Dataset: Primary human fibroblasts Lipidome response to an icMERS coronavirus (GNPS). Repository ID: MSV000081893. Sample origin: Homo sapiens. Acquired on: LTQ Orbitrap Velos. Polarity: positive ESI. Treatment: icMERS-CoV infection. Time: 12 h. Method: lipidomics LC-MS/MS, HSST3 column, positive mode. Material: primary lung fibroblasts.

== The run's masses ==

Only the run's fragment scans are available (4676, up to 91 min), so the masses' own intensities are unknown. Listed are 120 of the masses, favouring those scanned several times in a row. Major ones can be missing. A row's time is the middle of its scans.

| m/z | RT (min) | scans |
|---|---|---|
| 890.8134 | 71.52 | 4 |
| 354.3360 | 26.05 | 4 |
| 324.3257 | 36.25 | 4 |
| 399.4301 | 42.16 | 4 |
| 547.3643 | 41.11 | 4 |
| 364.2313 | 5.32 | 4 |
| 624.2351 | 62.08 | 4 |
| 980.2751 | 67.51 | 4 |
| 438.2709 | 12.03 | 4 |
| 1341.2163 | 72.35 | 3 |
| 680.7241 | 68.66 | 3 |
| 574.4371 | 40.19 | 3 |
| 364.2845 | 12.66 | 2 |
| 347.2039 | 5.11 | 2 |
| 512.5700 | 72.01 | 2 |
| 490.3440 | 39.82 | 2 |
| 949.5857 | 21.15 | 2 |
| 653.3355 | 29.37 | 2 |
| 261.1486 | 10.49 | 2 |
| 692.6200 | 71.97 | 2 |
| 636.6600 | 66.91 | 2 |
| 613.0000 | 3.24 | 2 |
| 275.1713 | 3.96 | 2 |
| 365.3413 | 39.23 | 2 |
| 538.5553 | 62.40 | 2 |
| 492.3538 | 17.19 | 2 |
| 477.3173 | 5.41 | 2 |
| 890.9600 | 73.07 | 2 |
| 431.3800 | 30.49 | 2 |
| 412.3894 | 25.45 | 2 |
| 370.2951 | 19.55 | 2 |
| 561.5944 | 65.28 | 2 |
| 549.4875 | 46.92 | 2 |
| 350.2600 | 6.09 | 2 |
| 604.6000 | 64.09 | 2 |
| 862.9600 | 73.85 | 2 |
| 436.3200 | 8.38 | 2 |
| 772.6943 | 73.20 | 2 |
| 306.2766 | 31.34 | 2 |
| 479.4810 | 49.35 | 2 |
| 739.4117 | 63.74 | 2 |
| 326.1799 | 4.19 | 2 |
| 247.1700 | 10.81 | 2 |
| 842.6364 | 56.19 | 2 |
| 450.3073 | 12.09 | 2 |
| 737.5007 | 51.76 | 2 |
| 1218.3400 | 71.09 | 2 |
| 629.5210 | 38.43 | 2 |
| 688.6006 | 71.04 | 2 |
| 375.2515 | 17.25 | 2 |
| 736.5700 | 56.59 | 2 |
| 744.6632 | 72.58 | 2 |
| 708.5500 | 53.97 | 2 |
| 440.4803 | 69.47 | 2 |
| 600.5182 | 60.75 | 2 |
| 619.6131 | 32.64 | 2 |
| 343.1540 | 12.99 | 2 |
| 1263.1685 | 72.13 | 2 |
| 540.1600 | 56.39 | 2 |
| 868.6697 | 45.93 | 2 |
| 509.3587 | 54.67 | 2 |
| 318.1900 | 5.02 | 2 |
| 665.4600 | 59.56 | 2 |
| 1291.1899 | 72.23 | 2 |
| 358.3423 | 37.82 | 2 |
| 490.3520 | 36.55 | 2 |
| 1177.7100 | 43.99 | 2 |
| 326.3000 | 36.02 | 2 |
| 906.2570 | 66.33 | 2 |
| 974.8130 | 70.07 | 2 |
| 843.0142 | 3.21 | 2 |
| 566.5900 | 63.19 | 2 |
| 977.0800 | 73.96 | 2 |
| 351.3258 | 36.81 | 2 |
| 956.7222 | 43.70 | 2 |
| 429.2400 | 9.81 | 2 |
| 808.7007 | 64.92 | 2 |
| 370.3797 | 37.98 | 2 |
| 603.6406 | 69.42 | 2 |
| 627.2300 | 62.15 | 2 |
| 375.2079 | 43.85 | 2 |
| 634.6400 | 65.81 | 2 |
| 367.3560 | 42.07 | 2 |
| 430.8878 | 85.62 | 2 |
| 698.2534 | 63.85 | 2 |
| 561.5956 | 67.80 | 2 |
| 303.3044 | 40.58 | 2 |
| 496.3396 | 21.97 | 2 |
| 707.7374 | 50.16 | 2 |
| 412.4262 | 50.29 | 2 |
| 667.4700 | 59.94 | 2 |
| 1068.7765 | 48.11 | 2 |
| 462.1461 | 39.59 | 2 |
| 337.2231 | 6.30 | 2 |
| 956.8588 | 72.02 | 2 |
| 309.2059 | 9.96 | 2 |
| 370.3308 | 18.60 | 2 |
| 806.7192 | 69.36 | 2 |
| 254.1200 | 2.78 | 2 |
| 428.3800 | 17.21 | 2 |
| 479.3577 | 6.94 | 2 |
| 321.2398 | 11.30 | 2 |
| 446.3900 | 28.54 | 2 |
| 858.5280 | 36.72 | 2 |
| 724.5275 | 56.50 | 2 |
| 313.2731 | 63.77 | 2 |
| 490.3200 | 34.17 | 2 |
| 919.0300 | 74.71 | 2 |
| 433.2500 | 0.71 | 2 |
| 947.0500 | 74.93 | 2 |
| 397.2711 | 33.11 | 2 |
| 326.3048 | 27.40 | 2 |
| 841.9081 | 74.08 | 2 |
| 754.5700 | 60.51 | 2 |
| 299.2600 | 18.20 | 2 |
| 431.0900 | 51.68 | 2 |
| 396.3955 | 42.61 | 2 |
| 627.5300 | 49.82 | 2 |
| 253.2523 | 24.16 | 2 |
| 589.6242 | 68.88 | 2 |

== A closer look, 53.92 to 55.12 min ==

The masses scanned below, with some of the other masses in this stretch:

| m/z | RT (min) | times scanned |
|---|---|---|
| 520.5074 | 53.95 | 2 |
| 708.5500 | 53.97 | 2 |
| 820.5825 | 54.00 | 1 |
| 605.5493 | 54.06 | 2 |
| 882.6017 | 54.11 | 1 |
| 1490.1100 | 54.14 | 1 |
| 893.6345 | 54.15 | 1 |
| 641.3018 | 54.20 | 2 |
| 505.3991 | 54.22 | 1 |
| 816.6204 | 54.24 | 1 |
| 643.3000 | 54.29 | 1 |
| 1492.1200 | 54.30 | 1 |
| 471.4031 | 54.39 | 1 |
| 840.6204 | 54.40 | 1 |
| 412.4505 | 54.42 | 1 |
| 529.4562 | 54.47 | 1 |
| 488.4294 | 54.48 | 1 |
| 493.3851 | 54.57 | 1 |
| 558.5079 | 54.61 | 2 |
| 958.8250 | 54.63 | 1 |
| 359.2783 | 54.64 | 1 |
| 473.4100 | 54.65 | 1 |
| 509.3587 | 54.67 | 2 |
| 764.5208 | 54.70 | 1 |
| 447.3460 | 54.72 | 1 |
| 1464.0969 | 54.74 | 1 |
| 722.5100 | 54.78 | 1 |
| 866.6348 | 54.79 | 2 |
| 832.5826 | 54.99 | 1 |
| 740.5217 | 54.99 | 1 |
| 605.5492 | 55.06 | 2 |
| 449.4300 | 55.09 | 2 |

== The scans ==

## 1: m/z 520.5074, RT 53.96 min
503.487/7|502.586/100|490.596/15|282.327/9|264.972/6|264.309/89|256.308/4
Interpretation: Tentative composition C34H66NO2+. A better scan would help confirm this. Much of the strong signal is not assigned to this ion.

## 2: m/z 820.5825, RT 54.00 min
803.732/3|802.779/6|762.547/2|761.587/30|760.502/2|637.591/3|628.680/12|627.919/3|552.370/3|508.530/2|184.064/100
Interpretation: Tentative composition C47H83NO8P+.

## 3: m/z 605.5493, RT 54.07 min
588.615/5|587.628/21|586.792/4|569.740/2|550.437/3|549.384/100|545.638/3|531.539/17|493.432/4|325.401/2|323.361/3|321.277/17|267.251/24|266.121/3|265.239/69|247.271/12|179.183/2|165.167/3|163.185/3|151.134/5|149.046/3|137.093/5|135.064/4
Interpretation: Ion formula C39H73O4+; adduct and structure open. A better scan would help confirm this.

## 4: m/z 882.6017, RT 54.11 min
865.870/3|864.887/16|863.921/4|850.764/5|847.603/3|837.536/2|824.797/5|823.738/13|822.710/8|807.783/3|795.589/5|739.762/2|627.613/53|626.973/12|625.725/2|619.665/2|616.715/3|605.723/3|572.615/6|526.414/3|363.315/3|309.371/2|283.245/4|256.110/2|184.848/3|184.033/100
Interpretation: Tentative composition C52H85NO8P+. A better scan would help confirm this.

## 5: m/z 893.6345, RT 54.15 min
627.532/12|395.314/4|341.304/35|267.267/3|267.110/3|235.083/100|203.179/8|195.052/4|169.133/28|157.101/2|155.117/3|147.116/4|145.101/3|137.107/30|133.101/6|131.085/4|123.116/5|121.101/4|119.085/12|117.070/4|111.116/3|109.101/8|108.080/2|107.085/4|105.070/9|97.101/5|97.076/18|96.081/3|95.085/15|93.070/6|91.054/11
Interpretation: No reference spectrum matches. No confident formula. Low-mass fragments fit 137.107 C8H13N2+, 119.085 C9H11+, 97.076 C5H9N2+, 95.085 C7H11+, 91.054 C7H7+.

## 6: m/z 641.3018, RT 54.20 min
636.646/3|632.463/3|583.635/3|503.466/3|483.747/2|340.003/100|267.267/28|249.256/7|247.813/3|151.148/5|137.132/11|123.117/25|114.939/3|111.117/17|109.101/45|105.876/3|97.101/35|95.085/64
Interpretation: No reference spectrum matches. No confident formula. Low-mass fragments fit 123.117 C9H15+, 111.117 C8H15+, 109.101 C8H13+, 97.101 C7H13+, 95.085 C7H11+.

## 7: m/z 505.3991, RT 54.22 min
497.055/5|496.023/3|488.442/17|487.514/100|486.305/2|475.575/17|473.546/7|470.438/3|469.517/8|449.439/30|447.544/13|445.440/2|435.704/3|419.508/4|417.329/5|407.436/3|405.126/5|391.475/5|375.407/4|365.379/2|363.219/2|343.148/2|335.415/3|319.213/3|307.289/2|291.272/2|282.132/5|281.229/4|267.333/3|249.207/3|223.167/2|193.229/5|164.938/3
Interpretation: Tentative composition C30H53N2O4+. A better scan would help confirm this.

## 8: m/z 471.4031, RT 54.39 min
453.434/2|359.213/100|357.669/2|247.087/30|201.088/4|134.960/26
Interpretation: Ion formula C28H55O5+; adduct and structure open. A better scan would help confirm this. Much of the strong signal is not assigned to this ion.

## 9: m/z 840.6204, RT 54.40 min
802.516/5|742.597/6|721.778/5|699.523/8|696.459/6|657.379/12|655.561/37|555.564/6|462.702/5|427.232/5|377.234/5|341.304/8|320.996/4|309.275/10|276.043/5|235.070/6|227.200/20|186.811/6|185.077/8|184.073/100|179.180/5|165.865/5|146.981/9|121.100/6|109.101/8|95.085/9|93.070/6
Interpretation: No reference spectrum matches. No confident formula. Low-mass fragments fit 109.101 C8H13+, 95.085 C7H11+, 93.070 C7H9+.

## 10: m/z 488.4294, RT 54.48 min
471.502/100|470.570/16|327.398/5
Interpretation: Tentative composition C28H58NO5+. This ion alone may not settle the call. Much of the strong signal is not assigned to this ion.

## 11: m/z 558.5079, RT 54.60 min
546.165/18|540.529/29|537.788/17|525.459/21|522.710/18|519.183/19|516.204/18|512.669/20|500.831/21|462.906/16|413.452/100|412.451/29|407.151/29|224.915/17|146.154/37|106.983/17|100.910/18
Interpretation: Tentative composition C33H68NO5+. A better scan would help confirm this.

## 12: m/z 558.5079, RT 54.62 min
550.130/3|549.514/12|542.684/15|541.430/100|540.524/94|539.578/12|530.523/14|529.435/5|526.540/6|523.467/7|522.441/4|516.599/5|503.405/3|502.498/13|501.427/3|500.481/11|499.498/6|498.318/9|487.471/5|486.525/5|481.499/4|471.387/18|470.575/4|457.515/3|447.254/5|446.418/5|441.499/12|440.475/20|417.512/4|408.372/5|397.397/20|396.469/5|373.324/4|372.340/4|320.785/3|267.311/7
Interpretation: Tentative composition C33H68NO5+. A better scan would help confirm this.

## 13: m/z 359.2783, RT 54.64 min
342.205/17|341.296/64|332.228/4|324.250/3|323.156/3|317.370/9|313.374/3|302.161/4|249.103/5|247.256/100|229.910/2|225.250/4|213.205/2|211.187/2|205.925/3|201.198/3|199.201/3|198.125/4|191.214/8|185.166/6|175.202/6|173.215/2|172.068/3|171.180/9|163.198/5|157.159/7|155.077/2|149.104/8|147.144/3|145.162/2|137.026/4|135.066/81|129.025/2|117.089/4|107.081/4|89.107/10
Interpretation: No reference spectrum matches. No confident formula. Low-mass fragments fit 157.159 C10H21O+, 89.107 C4H13N2+.

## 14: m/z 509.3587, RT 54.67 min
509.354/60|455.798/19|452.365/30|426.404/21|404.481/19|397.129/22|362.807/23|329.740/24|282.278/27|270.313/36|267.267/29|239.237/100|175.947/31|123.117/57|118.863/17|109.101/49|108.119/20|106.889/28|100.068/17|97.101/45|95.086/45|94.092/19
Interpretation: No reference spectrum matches. No confident formula. Low-mass fragments fit 123.117 C9H15+, 109.101 C8H13+, 97.101 C7H13+, 95.086 C7H11+.

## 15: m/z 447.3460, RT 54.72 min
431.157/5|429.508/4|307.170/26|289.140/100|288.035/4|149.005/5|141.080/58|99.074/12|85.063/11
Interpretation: Tentative composition C28H47O4+. Much of the strong signal is not assigned to this ion.

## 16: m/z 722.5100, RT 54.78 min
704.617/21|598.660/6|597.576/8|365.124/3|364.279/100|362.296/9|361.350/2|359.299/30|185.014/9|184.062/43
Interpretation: Ion formula C41H73NO7P+; adduct and structure open. A better scan would help confirm this.

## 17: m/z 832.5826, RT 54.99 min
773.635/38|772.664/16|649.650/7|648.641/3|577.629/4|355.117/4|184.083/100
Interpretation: Tentative composition C48H83NO8P+. A better scan would help confirm this.

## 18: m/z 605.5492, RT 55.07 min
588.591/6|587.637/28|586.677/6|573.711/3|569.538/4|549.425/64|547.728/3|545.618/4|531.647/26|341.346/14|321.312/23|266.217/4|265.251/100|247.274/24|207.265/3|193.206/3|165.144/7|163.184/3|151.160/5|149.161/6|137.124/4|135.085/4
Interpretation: Tentative composition C39H73O4+.

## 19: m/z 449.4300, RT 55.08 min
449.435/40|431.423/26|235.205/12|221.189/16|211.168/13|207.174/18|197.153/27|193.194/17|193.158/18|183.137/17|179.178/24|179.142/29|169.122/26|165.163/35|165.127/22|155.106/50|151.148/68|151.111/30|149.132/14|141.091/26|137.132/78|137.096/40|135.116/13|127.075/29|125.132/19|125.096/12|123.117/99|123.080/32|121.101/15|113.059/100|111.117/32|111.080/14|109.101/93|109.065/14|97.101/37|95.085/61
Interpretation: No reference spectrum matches. No confident formula. Low-mass fragments fit 151.148 C11H19+, 137.132 C10H17+, 123.117 C9H15+, 109.101 C8H13+, 95.085 C7H11+.

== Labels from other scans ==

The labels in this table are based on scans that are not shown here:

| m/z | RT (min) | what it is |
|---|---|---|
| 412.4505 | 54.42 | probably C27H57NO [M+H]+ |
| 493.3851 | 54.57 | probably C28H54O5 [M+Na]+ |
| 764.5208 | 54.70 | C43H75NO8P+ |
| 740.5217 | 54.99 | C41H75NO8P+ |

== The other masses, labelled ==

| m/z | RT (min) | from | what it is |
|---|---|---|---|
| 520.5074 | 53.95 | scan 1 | tentatively C34H66NO2+ (the spectrum may be mixed) |
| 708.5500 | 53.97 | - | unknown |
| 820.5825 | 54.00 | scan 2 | tentatively C47H83NO8P+ |
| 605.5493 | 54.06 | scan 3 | probably C39H73O4+ |
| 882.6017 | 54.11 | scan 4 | tentatively C52H85NO8P+ |
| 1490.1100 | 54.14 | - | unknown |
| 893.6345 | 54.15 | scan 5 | unknown |
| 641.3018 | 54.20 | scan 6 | unknown |
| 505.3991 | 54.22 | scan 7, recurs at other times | tentatively C30H53N2O4+ (perhaps background, or a peak's tail) |
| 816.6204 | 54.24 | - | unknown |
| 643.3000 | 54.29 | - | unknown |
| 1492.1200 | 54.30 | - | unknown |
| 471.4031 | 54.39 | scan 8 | probably C28H55O5+ (the spectrum may be mixed) |
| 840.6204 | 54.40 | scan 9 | unknown |
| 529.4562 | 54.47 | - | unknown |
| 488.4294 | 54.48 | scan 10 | tentatively C28H58NO5+ (the spectrum may be mixed) |
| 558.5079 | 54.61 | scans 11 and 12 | tentatively C33H68NO5+ |
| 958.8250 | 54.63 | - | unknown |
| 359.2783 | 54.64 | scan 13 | unknown |
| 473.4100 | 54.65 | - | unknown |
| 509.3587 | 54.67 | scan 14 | unknown |
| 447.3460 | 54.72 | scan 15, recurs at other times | tentatively C28H47O4+ (the spectrum may be mixed) (perhaps background, or a peak's tail) |
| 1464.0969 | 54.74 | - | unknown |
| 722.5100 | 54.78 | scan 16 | probably C41H73NO7P+ |
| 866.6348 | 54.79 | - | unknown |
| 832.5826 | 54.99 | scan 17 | tentatively C48H83NO8P+ |
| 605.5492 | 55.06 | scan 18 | tentatively C39H73O4+ |
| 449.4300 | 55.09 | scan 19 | unknown |